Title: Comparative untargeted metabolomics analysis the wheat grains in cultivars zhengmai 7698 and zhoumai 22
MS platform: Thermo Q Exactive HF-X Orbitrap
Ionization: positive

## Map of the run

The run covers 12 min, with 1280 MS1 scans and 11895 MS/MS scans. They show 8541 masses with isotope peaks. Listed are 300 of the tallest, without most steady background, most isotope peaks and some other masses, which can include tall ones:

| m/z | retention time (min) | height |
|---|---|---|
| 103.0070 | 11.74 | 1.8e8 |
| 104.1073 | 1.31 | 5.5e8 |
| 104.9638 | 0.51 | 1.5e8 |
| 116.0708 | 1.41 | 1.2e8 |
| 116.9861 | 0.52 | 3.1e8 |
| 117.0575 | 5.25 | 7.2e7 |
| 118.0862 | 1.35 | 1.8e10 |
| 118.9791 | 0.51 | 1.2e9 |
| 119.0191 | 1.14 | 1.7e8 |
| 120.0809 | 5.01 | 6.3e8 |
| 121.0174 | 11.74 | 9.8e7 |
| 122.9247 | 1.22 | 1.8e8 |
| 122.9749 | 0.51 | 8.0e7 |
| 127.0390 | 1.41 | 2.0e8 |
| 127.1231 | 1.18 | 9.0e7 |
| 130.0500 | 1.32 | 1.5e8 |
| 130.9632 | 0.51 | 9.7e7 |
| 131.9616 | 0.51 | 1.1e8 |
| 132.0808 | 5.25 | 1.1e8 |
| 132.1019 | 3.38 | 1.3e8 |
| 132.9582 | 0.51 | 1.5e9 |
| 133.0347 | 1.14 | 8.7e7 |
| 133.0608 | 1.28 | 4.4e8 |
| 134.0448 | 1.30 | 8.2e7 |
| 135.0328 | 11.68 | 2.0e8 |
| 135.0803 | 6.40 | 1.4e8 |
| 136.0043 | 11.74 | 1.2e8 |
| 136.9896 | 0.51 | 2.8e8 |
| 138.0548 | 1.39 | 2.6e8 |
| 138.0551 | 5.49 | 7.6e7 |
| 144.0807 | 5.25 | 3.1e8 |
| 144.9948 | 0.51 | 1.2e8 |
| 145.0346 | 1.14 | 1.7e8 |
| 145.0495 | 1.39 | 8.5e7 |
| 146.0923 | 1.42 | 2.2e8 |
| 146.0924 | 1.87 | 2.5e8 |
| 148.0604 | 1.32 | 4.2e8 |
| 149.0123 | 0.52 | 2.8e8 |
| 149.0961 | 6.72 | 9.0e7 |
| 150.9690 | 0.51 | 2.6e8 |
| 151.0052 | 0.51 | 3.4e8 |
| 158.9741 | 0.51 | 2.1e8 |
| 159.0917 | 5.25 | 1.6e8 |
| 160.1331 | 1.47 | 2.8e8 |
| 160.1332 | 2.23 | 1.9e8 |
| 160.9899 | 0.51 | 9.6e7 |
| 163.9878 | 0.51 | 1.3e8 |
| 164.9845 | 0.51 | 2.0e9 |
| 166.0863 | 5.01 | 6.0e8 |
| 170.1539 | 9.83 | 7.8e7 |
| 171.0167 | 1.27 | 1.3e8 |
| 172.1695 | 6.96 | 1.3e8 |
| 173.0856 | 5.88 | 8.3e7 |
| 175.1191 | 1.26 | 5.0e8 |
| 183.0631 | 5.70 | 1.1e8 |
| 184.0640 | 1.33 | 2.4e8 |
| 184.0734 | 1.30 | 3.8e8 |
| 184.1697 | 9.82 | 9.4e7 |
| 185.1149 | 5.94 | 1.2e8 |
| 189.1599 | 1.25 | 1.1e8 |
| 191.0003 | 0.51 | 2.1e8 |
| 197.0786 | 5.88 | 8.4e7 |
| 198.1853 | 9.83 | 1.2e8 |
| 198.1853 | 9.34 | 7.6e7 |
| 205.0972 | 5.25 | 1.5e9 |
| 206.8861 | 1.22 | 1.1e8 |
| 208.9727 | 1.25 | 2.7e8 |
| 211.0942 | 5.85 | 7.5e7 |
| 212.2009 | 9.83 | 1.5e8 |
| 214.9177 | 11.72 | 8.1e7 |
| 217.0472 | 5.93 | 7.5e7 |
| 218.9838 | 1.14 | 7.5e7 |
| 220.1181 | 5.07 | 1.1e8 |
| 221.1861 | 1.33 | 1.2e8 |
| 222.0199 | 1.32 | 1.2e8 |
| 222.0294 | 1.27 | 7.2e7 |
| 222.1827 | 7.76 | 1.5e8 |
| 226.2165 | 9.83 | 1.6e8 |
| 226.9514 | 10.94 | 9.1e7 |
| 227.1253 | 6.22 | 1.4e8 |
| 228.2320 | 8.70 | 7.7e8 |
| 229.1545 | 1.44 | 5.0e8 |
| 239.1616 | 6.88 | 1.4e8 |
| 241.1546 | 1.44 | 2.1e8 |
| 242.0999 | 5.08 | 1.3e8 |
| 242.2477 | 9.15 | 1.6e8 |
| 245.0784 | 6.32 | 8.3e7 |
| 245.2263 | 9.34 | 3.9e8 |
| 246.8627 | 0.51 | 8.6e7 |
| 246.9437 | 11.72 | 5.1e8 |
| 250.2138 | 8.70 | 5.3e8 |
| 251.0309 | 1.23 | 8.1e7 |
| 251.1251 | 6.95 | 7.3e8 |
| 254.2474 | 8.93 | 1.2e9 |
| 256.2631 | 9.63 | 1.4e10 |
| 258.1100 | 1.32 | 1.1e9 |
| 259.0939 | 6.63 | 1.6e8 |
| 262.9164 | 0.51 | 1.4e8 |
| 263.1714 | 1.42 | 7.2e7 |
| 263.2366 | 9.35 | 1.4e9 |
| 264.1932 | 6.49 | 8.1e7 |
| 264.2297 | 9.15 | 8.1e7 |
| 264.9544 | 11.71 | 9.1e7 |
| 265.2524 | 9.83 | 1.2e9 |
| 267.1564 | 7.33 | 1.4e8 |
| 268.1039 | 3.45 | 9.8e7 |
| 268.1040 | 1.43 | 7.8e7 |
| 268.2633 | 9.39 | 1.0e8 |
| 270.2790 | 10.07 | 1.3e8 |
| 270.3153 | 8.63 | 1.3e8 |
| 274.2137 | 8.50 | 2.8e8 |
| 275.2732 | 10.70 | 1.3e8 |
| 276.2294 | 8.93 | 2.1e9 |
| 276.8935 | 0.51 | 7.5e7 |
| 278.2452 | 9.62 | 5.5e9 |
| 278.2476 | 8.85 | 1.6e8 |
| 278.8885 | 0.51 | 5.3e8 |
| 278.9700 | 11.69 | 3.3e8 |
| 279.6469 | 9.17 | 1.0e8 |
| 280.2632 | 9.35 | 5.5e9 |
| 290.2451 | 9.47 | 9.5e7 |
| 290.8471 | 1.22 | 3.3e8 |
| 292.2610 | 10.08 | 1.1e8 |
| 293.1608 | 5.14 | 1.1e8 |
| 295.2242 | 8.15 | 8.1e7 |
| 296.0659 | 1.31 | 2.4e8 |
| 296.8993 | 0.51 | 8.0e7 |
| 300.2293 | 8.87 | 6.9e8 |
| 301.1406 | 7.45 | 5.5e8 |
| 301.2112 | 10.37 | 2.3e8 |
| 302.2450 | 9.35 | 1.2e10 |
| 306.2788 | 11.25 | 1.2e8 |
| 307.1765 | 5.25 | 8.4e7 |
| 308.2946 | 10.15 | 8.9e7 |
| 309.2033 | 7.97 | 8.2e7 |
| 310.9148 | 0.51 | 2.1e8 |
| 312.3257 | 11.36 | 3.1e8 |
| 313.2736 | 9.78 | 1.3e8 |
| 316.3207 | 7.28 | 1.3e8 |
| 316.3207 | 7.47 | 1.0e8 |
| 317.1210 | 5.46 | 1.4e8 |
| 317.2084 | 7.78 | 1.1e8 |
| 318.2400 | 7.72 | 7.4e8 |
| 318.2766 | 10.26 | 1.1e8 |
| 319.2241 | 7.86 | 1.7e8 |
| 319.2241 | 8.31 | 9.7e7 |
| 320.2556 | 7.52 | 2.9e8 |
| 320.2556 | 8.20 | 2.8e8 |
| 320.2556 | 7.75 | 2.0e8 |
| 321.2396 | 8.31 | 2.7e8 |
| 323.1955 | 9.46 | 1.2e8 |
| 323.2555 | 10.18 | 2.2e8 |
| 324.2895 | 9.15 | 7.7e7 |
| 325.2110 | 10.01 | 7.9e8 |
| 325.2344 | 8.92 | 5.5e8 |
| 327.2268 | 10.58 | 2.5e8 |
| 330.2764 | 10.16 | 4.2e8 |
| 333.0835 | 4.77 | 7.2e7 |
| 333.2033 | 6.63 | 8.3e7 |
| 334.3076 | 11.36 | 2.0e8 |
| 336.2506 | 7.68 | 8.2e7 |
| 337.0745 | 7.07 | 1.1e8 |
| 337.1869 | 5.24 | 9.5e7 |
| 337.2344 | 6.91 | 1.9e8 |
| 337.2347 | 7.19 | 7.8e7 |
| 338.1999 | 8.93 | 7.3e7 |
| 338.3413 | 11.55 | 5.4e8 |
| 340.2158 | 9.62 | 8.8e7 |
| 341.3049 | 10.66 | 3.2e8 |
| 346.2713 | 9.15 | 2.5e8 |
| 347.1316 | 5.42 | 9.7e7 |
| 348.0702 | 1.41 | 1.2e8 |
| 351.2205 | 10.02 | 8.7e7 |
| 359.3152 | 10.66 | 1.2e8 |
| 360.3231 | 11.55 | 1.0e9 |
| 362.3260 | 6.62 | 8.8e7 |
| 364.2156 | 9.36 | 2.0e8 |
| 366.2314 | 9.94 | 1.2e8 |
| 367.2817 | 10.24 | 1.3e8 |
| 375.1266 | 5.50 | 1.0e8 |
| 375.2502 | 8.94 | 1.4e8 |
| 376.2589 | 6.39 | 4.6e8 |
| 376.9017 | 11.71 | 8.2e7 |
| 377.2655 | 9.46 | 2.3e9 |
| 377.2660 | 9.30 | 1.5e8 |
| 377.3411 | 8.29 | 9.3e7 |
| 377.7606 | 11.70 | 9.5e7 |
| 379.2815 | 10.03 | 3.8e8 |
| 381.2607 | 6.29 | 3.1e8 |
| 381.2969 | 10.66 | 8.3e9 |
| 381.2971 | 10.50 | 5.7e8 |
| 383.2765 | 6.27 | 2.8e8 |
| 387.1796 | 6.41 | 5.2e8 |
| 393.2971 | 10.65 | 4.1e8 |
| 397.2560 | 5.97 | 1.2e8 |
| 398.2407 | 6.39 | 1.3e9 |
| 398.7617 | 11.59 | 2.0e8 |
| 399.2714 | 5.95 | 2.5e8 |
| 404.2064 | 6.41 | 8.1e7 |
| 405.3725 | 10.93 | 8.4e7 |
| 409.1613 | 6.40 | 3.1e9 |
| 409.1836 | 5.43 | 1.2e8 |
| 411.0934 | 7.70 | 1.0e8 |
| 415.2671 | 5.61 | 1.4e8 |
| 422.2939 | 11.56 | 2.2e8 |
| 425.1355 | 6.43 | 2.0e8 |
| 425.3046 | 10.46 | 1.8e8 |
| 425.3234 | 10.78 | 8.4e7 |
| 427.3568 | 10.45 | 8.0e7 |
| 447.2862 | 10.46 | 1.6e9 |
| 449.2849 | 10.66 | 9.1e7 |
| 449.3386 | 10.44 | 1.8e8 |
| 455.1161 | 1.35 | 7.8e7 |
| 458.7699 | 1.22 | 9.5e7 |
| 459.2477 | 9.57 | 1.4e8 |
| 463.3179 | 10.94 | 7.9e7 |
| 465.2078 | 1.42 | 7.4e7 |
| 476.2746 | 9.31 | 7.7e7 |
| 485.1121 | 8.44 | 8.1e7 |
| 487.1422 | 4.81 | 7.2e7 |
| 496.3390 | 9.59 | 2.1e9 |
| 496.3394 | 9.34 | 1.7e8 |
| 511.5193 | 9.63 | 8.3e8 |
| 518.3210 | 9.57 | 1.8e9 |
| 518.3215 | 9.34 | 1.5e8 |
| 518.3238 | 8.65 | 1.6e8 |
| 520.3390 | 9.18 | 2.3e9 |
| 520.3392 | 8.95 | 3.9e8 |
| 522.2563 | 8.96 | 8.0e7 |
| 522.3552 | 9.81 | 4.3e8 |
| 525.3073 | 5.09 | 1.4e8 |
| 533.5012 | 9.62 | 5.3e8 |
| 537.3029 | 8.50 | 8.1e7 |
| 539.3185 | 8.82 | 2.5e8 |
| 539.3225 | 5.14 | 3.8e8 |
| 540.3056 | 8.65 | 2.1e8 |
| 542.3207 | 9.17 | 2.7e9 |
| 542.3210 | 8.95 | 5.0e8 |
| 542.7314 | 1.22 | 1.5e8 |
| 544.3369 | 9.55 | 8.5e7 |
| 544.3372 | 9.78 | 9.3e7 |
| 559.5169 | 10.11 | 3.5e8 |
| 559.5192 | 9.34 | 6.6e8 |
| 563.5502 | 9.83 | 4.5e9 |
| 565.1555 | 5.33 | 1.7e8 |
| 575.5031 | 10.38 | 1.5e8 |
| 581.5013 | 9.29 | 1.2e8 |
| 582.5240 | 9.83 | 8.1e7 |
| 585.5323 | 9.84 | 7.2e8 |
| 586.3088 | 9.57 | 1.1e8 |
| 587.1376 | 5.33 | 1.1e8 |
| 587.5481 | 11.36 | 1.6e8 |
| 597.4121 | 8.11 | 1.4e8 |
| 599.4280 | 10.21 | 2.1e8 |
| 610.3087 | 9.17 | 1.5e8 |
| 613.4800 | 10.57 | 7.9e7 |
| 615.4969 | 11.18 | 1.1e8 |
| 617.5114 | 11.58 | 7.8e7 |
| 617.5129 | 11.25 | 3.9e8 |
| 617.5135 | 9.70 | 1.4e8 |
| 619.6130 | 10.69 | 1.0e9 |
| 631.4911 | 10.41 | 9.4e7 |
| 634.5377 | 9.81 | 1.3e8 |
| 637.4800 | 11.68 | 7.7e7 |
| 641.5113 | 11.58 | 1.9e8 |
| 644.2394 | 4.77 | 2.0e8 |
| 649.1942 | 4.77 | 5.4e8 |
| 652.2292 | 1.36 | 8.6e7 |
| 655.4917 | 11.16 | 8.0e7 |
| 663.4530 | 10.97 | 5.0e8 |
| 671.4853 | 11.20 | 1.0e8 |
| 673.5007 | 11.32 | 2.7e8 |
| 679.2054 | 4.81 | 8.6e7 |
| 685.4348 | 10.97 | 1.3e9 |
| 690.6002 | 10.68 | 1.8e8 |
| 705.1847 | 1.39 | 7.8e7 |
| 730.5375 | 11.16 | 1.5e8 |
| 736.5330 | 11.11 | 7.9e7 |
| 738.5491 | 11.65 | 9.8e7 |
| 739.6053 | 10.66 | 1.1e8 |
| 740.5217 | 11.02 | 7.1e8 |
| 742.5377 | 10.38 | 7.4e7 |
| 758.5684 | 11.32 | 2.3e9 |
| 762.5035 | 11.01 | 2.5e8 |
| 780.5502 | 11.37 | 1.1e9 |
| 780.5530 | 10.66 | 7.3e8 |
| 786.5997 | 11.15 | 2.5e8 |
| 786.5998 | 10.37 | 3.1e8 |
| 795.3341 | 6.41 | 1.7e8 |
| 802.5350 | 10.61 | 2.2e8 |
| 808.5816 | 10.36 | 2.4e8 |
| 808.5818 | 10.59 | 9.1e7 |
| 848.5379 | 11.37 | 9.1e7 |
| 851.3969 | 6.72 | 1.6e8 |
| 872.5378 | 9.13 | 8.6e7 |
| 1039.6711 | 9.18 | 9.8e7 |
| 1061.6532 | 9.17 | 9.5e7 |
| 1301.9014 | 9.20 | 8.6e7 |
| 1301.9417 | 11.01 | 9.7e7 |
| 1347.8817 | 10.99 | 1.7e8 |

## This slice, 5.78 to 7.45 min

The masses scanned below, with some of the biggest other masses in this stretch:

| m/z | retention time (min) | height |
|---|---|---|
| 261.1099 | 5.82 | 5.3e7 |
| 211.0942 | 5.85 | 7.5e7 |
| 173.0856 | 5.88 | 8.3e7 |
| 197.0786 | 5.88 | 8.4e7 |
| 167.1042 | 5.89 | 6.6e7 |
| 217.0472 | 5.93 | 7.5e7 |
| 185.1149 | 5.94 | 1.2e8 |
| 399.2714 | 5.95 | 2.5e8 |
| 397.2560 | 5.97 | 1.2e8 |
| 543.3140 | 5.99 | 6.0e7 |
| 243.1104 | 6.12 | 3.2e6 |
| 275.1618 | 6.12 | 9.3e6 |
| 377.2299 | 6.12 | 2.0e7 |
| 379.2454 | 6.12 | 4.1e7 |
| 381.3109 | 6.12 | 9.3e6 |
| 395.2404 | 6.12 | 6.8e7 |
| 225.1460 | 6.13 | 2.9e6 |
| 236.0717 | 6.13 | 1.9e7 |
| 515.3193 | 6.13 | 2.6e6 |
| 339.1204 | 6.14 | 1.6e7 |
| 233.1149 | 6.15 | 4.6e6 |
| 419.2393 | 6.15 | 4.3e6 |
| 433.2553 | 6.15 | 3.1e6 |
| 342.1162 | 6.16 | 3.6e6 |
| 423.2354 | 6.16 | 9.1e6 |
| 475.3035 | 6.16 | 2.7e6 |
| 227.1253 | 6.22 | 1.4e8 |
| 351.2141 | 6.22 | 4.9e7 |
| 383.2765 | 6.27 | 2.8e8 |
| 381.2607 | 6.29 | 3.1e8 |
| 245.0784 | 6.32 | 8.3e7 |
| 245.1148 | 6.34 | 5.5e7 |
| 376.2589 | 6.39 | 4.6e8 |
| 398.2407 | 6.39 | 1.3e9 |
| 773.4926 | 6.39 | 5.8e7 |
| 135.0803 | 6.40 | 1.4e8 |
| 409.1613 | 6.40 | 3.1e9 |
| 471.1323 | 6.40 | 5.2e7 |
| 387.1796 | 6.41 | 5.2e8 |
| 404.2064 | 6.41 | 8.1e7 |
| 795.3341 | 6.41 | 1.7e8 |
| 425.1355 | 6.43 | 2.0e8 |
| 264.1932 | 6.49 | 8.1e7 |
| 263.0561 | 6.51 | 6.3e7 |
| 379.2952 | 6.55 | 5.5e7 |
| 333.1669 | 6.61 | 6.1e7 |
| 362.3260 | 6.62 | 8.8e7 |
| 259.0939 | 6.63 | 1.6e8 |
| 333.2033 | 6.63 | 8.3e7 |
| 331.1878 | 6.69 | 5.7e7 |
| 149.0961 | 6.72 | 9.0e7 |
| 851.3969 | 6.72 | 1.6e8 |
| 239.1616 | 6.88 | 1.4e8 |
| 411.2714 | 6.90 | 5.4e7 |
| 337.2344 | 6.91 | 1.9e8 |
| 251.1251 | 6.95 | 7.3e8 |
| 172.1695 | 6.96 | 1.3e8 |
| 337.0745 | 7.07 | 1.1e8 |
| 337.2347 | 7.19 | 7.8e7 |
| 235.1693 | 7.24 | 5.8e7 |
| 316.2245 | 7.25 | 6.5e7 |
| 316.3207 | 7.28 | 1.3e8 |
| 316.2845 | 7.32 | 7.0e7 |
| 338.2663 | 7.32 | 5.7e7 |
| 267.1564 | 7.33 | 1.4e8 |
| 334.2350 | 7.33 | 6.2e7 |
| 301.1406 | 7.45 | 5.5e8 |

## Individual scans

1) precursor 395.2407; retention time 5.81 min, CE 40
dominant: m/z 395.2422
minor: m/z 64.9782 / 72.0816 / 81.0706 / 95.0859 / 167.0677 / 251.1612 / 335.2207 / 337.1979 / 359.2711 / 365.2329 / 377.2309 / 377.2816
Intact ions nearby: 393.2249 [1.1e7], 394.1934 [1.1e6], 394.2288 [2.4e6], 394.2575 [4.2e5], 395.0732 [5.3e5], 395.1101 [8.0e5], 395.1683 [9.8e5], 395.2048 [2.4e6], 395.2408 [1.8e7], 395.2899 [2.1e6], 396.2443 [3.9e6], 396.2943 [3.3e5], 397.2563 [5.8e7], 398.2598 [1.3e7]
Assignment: Tentative composition C20H36NaO6+.
Peak assignments:
  81.0706 C6H9+
  95.0859 C7H11+
  167.0677 C7H12NaO3+
  251.1612 C13H24NaO3+ (C7H12O3 lost)
  335.2207 C18H32NaO4+ (C2H4O2 lost)
  337.1979 C17H30NaO5+ (C3H6O lost)
  377.2309 C20H34NaO5+ (H2O lost)
  395.2422 C20H36NaO6+ (precursor)

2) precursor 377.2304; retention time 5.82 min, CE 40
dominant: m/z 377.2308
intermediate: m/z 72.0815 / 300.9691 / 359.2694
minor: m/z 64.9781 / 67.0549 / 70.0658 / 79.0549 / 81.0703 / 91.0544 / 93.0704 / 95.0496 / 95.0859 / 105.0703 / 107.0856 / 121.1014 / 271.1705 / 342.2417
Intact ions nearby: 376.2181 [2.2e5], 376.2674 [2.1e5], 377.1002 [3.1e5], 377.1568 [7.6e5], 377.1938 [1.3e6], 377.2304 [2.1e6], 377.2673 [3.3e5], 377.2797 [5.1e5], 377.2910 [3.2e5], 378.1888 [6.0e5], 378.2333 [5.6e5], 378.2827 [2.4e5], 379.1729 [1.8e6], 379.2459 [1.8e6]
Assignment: Appears at about the same time as scan 1, whose fragments include this mass, so it may be a piece formed before the scan. Going by this scan only: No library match. Formula: undetermined. Small ions: 121.1014 C9H13+, 107.0856 C8H11+, 105.0703 C8H9+, 95.0859 C7H11+, 95.0496 C6H7O+, 93.0704 C7H9+, 91.0544 C7H7+, 81.0703 C6H9+, 79.0549 C6H7+, 72.0815 C4H10N+, 70.0658 C4H8N+, 67.0549 C5H7+. The spectrum may be mixed.

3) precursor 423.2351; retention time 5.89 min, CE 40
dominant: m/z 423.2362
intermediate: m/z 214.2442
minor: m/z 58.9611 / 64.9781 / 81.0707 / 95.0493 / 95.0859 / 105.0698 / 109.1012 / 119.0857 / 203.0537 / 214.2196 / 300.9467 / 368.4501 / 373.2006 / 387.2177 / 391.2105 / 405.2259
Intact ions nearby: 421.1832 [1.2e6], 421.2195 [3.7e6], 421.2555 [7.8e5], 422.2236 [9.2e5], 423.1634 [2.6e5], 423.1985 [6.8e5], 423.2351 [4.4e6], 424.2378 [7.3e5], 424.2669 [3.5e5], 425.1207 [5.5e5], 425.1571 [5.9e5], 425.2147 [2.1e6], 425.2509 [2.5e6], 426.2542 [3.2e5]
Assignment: Tentative composition C21H36NaO7+.

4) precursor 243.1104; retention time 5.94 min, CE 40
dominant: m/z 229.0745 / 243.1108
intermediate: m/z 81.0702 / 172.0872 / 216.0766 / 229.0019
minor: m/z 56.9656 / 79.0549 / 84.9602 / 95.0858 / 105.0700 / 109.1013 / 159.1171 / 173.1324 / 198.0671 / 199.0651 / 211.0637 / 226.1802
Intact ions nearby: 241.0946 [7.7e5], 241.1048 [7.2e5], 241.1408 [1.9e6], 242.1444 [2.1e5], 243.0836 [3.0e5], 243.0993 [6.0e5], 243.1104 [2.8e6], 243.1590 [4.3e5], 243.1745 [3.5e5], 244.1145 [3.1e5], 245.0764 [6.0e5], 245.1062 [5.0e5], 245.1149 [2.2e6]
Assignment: Tentative composition C12H16N2NaO2+. This ion alone may not settle the call.

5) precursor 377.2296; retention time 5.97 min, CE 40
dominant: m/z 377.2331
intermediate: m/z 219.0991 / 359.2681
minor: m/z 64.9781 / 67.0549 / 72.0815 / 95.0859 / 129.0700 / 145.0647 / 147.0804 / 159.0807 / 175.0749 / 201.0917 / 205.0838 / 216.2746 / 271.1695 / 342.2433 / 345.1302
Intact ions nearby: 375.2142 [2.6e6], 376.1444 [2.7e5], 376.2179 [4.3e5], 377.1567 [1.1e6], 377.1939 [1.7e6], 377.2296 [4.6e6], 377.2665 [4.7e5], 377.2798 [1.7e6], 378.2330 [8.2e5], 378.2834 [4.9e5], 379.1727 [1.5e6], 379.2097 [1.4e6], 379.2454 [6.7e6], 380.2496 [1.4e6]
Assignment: Appears at about the same time as scan 1, which has this ion among its fragments, so it may be a piece formed before the scan. Going by this scan only: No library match. Formula: undetermined. Small ions: 129.0700 C10H9+, 95.0859 C7H11+, 72.0815 C4H10N+, 67.0549 C5H7+. The spectrum may be mixed.

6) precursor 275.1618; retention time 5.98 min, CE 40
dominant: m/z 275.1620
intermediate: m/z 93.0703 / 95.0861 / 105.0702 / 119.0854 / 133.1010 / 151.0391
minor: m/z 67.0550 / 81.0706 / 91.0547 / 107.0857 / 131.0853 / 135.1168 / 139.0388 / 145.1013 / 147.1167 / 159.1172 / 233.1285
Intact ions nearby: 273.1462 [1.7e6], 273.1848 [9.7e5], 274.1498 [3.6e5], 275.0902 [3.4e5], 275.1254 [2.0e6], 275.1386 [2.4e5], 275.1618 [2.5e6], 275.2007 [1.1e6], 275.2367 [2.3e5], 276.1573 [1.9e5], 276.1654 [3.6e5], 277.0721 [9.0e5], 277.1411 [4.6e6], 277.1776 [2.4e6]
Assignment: Tentative composition C15H24NaO3+. This ion alone may not settle the call. The spectrum may be mixed.
Peak assignments:
  67.0550 C5H7+
  81.0706 C6H9+ (C9H15NaO3 lost)
  91.0547 C7H7+ (C8H17NaO3 lost)
  93.0703 C7H9+ (C8H15NaO3 lost)
  95.0861 C7H11+ (C8H13NaO3 lost)
  105.0702 C8H9+ (C7H15NaO3 lost)
  107.0857 C8H11+ (C7H13NaO3 lost)
  119.0854 C9H11+ (C6H13NaO3 lost)
  131.0853 C10H11+
  133.1010 C10H13+ (C5H11NaO3 lost)
  135.1168 C10H15+ (C5H9NaO3 lost)
  139.0388 C7H7O3+ (C8H17Na lost)
  145.1013 C11H13+
  147.1167 C11H15+ (C4H9NaO3 lost)
  159.1172 C12H15+
  275.1620 C15H24NaO3+ (precursor)

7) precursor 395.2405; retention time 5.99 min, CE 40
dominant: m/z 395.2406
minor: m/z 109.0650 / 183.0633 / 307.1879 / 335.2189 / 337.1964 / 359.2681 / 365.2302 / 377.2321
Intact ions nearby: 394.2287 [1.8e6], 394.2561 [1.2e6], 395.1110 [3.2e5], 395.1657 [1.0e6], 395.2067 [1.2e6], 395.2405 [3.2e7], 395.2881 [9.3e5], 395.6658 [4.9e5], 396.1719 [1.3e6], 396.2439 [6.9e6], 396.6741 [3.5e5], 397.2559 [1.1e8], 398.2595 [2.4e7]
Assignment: C20H36NaO6+; most likely C20H36O6 as [M+Na]+. No structure assigned.
Peak assignments:
  109.0650 C7H9O+
  183.0633 C7H12NaO4+
  307.1879 C16H28NaO4+ (C4H8O2 lost)
  335.2189 C18H32NaO4+ (C2H4O2 lost)
  365.2302 C19H34NaO5+ (CH2O lost)
  377.2321 C20H34NaO5+ (H2O lost)
  395.2406 C20H36NaO6+ (precursor)

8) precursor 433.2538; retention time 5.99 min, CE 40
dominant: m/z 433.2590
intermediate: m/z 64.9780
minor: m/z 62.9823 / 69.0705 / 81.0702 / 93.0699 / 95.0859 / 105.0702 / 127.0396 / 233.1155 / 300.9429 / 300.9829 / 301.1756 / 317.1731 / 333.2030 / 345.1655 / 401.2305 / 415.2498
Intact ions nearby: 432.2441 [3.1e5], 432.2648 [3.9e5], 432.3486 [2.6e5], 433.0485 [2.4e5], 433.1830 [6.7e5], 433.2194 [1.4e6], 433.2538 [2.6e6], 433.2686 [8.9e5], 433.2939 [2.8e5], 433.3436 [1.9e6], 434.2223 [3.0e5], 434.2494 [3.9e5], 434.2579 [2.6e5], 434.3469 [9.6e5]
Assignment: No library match. Formula: undetermined. Small ions: 127.0396 C6H7O3+, 105.0702 C8H9+, 95.0859 C7H11+, 93.0699 C7H9+, 81.0702 C6H9+, 69.0705 C5H9+. The spectrum may be mixed.

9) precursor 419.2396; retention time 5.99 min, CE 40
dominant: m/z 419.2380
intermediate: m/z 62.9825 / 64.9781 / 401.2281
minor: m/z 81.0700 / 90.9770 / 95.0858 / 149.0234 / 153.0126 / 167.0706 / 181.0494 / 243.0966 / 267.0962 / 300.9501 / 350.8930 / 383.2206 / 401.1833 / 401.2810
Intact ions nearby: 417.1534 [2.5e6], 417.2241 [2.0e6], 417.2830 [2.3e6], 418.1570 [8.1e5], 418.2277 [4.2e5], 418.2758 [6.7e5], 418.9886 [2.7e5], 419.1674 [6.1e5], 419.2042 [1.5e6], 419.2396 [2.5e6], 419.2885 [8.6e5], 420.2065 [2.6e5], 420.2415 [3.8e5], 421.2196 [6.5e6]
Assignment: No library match. Formula: undetermined. Small ions: 95.0858 C7H11+, 81.0700 C6H9+. The spectrum may be mixed.

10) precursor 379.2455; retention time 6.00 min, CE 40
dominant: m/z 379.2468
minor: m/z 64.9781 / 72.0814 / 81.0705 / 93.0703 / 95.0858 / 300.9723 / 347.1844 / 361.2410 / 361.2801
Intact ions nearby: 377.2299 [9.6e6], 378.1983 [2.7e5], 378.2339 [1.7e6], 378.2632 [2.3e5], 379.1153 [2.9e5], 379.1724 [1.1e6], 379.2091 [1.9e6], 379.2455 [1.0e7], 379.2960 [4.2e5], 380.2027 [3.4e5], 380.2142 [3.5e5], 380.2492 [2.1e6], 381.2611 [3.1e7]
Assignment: Ion formula C20H36NaO5+; adduct and structure open. This ion alone may not settle the call.

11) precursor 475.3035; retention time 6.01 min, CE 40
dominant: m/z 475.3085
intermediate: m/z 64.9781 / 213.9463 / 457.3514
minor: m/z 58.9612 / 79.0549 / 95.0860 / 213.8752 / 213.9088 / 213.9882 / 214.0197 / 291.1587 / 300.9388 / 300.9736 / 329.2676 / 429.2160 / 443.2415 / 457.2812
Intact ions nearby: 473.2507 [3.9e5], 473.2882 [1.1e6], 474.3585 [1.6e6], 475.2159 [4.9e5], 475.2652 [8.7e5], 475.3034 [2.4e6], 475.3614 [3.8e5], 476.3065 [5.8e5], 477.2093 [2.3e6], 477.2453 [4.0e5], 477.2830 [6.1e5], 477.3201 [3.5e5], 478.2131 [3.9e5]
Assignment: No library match. Formula: undetermined. Small ions: 95.0860 C7H11+, 79.0549 C6H7+.

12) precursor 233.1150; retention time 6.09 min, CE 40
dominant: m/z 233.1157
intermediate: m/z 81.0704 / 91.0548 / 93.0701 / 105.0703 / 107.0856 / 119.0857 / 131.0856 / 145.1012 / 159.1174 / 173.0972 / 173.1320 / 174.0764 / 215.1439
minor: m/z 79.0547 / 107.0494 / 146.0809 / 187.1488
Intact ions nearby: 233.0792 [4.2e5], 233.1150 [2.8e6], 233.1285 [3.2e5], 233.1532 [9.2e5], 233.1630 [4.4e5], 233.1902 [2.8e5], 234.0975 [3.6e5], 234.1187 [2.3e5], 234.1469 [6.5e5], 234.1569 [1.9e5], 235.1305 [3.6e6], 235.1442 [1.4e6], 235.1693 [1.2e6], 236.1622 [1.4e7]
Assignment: C12H18NaO3+; most likely C12H18O3 as [M+Na]+. No structure assigned. A better scan would help confirm this.
Peak assignments:
  79.0547 C6H7+ (C6H11NaO3 lost)
  81.0704 C6H9+ (C6H9NaO3 lost)
  91.0548 C7H7+ (C5H11NaO3 lost)
  93.0701 C7H9+ (C5H9NaO3 lost)
  105.0703 C8H9+ (C4H9NaO3 lost)
  107.0494 C7H7O+ (C5H11NaO2 lost)
  107.0856 C8H11+ (C4H7NaO3 lost)
  119.0857 C9H11+ (C3H7NaO3 lost)
  131.0856 C10H11+
  145.1012 C11H13+
  159.1174 C12H15+
  173.0972 C12H13O+
  233.1157 C12H18NaO3+ (precursor)

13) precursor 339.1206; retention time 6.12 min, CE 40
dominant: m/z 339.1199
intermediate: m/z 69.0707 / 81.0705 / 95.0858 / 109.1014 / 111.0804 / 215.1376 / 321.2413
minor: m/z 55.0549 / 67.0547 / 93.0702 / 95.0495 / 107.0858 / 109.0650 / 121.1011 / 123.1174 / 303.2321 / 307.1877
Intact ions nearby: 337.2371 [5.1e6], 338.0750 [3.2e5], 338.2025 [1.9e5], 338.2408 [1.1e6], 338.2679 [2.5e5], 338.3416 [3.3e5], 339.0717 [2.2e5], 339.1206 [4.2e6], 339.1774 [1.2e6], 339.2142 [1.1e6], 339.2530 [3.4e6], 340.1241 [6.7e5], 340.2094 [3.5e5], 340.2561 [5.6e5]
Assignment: C18H20NaO5+; most likely C18H20O5 as [M+Na]+. No structure assigned. The spectrum may be mixed.
Peak assignments:
  55.0549 C4H7+
  67.0547 C5H7+
  69.0707 C5H9+
  81.0705 C6H9+
  93.0702 C7H9+
  95.0495 C6H7O+
  95.0858 C7H11+
  107.0858 C8H11+
  109.0650 C7H9O+
  109.1014 C8H13+
  111.0804 C7H11O+
  121.1011 C9H13+
  123.1174 C9H15+
  339.1199 C18H20NaO5+ (precursor)

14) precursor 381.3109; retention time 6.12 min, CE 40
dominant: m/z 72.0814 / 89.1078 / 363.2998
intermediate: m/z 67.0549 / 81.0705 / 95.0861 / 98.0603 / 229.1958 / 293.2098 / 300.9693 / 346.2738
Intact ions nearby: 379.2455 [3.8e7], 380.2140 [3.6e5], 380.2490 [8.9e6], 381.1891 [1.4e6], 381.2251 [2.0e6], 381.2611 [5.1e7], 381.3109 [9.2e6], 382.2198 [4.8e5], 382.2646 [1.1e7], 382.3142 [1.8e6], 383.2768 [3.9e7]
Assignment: C22H41N2O3+; most likely C22H40N2O3 as [M+H]+. No structure assigned. The spectrum may be mixed.
Peak assignments:
  67.0549 C5H7+
  72.0814 C4H10N+
  81.0705 C6H9+
  89.1078 C4H13N2+
  95.0861 C7H11+
  98.0603 C5H8NO+
  346.2738 C22H36NO2+ (H2O + NH3 lost)
  363.2998 C22H39N2O2+ (H2O lost)
Structure candidates for C22H40N2O3 [M+H]+, most likely first:
  CCCCCC(O)C=CC1CCC(=O)C1CCCCC(=O)NCCCCN (in silico) 11%
  not listed 89%

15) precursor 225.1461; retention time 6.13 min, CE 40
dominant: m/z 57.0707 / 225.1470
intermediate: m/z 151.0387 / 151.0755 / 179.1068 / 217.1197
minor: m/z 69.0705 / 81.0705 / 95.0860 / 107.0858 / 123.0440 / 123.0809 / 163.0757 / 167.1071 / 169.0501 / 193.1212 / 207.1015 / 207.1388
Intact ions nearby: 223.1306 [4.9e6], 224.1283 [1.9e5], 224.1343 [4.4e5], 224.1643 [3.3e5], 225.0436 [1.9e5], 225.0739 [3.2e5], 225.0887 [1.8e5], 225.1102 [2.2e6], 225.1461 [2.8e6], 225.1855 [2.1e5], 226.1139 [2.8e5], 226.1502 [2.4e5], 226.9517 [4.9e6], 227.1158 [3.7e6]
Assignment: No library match. Formula: undetermined. Small ions: 69.0705 C5H9+, 57.0707 C4H9+. The spectrum may be mixed.

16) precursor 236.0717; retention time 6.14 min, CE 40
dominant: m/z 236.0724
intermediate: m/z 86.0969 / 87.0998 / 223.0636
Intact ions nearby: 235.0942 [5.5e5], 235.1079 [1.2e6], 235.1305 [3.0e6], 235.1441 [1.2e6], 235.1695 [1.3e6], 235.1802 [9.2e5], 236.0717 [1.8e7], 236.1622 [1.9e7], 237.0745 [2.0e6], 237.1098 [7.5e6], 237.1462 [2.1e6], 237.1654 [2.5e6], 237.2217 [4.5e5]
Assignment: Tentative composition C10H15NNaO2S+. The spectrum may be mixed.
Peak assignments:
  86.0969 C5H12N+ (C5H3NaO2S lost)
  236.0724 C10H15NNaO2S+ (precursor)

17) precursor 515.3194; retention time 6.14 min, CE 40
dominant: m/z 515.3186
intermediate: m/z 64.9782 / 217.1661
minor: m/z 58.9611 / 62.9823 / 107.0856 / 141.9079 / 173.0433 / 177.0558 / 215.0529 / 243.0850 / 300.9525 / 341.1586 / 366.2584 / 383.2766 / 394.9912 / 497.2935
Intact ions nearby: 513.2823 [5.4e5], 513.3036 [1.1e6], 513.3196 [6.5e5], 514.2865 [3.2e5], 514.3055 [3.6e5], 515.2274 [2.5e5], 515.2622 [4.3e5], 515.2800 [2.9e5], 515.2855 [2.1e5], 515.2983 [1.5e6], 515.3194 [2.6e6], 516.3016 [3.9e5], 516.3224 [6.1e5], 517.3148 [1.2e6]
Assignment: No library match. Formula: undetermined. Small ions: 107.0856 C8H11+. The spectrum may be mixed.

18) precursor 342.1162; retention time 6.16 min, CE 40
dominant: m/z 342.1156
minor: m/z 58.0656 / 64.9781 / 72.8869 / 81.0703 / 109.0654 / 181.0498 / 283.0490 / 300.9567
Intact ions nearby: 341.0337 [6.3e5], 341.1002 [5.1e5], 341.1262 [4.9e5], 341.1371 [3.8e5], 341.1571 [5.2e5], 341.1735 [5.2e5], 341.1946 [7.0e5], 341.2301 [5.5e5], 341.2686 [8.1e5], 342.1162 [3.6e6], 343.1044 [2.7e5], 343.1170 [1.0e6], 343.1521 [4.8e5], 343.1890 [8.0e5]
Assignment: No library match. Formula: undetermined. Small ions: 109.0654 C7H9O+, 81.0703 C6H9+, 58.0656 C3H8N+.

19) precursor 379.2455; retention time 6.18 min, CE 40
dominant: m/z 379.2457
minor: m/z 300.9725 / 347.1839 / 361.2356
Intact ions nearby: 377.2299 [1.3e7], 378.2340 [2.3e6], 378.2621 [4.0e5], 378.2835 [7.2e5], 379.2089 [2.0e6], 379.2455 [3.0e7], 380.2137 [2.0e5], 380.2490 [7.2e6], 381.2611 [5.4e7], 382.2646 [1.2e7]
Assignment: Tentative composition C20H36NaO5+.

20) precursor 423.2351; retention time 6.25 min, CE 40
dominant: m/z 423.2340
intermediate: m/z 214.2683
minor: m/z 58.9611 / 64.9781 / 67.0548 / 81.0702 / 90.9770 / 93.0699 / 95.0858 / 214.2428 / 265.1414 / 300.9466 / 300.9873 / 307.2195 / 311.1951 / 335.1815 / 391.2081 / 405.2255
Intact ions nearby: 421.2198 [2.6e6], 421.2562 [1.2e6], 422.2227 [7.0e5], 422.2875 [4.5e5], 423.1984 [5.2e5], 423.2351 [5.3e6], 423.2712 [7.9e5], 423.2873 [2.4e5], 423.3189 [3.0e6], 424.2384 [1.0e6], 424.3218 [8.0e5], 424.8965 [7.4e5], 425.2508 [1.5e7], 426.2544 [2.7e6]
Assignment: Tentative composition C21H36NaO7+.

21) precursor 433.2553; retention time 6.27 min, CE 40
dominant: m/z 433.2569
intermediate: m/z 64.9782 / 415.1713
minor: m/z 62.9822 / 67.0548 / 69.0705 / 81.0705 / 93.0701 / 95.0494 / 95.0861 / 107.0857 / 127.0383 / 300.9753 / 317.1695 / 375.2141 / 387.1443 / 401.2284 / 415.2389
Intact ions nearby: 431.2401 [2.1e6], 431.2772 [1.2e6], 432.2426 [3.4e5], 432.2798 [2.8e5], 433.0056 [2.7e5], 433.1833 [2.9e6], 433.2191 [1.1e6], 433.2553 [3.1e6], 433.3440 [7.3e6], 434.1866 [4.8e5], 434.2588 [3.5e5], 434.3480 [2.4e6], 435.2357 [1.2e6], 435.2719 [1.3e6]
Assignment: Tentative composition C23H38NaO6+. A better scan would help confirm this. The spectrum may be mixed.

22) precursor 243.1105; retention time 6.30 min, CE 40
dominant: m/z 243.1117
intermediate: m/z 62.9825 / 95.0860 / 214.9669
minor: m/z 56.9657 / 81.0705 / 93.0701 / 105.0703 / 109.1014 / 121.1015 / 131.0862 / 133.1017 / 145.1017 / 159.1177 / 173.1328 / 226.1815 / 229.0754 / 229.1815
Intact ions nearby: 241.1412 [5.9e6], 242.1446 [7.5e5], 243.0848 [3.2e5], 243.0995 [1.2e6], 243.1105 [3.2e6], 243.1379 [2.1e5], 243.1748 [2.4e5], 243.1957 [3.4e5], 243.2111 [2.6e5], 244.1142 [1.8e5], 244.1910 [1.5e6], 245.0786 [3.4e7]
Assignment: Ion formula C12H16N2NaO2+; adduct and structure open. This ion alone may not settle the call.
Peak assignments:
  81.0705 C6H9+ (C6H7N2NaO2 lost)
  93.0701 C7H9+ (C5H7N2NaO2 lost)
  95.0860 C7H11+ (C5H5N2NaO2 lost)
  105.0703 C8H9+ (C4H7N2NaO2 lost)
  109.1014 C8H13+ (C4H3N2NaO2 lost)
  121.1015 C9H13+ (C3H3N2NaO2 lost)
  131.0862 C10H11+ (C2H5N2NaO2 lost)
  133.1017 C10H13+ (C2H3N2NaO2 lost)
  145.1017 C11H13+ (CH3N2NaO2 lost)
  159.1177 C12H15+ (HN2NaO2 lost)
  243.1117 C12H16N2NaO2+ (precursor)

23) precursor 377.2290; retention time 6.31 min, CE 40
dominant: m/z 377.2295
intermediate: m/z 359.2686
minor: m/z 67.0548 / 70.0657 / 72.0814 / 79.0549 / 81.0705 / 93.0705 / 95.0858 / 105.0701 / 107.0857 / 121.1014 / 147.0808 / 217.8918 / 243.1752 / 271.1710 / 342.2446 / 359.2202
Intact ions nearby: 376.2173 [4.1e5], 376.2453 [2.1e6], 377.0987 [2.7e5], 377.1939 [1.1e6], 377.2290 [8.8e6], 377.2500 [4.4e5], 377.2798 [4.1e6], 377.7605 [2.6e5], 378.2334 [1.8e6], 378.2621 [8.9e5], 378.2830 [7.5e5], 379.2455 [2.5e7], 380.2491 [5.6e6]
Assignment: This mass peaks at the same time as that of scan 1, whose fragments include this mass, so it may be a piece broken off in the ion source. From this scan alone: Tentative composition C20H34NaO5+.

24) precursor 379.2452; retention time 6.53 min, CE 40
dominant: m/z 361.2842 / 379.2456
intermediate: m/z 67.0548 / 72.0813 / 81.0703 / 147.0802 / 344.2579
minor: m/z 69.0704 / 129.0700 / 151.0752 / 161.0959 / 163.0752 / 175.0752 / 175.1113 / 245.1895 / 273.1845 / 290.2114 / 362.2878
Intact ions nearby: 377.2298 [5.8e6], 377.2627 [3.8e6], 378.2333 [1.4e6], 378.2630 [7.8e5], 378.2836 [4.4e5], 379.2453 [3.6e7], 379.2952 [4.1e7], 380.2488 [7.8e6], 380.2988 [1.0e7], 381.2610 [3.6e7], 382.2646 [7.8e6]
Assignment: Ion formula C20H36NaO5+; adduct and structure open. This ion alone may not settle the call. The spectrum may be mixed.

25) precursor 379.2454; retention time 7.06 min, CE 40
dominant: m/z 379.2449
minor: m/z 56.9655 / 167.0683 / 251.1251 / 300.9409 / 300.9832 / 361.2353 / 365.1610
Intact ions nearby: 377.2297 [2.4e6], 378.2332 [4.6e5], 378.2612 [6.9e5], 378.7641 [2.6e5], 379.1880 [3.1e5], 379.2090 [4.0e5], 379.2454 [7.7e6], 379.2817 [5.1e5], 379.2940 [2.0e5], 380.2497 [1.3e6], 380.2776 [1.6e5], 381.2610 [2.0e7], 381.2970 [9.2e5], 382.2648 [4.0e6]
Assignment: C20H36NaO5+; most likely C20H36O5 as [M+Na]+. No structure assigned.

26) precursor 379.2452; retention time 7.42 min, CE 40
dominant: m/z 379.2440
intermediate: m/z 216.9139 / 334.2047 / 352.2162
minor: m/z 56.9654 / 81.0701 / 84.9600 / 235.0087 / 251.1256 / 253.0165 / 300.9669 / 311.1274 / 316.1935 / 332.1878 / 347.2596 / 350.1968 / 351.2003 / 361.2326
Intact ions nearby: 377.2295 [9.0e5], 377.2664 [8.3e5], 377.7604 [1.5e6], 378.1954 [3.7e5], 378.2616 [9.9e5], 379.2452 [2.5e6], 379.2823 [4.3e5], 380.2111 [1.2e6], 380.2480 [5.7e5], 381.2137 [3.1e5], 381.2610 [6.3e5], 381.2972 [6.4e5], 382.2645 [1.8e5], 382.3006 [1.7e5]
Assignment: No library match. Formula: undetermined. Small ions: 81.0701 C6H9+.

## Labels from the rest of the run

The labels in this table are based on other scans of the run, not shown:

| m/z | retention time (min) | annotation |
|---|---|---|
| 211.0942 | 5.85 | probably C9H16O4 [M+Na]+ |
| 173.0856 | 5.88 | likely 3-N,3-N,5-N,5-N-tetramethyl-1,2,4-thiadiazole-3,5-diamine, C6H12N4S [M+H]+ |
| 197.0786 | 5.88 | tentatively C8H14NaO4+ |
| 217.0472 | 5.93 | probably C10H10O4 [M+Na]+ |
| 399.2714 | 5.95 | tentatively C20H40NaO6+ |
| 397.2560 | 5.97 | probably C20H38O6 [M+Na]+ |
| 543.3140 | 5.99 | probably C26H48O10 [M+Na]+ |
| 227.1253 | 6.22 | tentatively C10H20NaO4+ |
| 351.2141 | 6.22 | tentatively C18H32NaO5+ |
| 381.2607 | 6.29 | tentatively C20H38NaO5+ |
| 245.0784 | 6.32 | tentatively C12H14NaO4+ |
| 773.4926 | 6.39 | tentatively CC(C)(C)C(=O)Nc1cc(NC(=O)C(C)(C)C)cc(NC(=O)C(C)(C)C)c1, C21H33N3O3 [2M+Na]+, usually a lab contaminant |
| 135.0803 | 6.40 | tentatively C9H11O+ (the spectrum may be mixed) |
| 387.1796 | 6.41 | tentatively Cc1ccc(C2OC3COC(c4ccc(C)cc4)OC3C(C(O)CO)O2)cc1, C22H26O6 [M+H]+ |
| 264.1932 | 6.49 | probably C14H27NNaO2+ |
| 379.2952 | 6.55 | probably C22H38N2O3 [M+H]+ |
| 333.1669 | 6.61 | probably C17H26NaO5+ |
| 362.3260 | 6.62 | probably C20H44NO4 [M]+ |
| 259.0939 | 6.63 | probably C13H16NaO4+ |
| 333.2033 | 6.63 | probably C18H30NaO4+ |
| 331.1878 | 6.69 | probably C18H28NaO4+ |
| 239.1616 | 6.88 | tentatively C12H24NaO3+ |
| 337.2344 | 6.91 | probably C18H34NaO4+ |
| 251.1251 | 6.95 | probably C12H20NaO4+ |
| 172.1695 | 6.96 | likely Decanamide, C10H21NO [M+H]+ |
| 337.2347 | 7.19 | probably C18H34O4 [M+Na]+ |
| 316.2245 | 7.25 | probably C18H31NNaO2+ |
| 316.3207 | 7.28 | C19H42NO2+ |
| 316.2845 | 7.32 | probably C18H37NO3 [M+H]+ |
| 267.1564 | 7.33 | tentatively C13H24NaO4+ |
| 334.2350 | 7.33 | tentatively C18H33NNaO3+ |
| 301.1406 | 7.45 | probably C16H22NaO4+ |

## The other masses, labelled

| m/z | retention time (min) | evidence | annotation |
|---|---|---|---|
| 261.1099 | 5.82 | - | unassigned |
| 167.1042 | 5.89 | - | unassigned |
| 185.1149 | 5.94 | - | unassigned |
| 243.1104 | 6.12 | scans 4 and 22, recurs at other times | tentatively C12H16N2NaO2+ (perhaps background, or a peak's tail) |
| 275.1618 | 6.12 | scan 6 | tentatively C15H24NaO3+ (the spectrum may be mixed) |
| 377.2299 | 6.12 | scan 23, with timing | C20H34NaO5+, probably an in-source fragment of the molecule that gives 395.2404 (C20H36O6) |
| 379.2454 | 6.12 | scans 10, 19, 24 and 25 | probably C20H36O5 [M+Na]+ |
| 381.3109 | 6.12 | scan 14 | probably C22H40N2O3 [M+H]+ (the spectrum may be mixed) |
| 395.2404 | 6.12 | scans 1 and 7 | probably C20H36O6 [M+Na]+ |
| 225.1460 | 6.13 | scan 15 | unassigned |
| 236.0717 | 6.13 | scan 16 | tentatively C10H15NNaO2S+ (the spectrum may be mixed) |
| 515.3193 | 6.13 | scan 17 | unassigned |
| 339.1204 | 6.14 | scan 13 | probably C18H20O5 [M+Na]+ (the spectrum may be mixed) |
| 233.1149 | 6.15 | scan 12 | probably C12H18O3 [M+Na]+ |
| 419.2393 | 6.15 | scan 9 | unassigned |
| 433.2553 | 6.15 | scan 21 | tentatively C23H38NaO6+ (the spectrum may be mixed) |
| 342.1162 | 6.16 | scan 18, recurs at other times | unassigned (perhaps background, or a peak's tail) |
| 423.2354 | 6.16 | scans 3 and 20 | tentatively C21H36NaO7+ |
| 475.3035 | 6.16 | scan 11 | unassigned |
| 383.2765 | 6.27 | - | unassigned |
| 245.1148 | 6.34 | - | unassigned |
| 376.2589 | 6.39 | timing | probably [M+H]+ of the molecule that gives 773.4926 (C21H33N3O3), usually a lab contaminant |
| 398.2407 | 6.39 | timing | probably [M+Na]+ of the molecule that gives 773.4926 (C21H33N3O3), usually a lab contaminant |
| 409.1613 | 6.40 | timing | probably [M+Na]+ of the molecule that gives 387.1796 (C22H26O6) |
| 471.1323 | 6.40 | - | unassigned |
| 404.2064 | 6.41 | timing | probably [M+NH4]+ of the molecule that gives 387.1796 (C22H26O6) |
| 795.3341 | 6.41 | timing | probably [2M+Na]+ of the molecule that gives 387.1796 (C22H26O6) |
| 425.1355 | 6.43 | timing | probably [M+K]+ of the molecule that gives 387.1796 (C22H26O6) |
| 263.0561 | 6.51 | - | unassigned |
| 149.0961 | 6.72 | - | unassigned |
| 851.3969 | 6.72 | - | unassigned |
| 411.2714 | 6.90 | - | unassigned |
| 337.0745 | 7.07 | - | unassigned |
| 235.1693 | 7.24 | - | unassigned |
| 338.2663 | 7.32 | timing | probably [M+Na]+ of the molecule that gives 316.2845 (C18H37NO3) |

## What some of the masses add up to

- At 6.12 min, 2 masses probably come from one molecule, C20H36O6: 395.2404 [M+Na]+ and 377.2299 fragment.
- At 6.39 min, 3 masses probably come from one molecule, tentatively CC(C)(C)C(=O)Nc1cc(NC(=O)C(C)(C)C)cc(NC(=O)C(C)(C)C)c1 (C21H33N3O3), usually a lab contaminant: 773.4926 [2M+Na]+, 376.2589 [M+H]+ and 398.2407 [M+Na]+.
- At 6.41 min, 5 masses probably come from one molecule, tentatively Cc1ccc(C2OC3COC(c4ccc(C)cc4)OC3C(C(O)CO)O2)cc1 (C22H26O6): 387.1796 [M+H]+, 409.1613 [M+Na]+, 404.2064 [M+NH4]+, 425.1355 [M+K]+ and 795.3341 [2M+Na]+.
- At 7.32 min, 2 masses probably come from one molecule, C18H37NO3: 316.2845 [M+H]+ and 338.2663 [M+Na]+.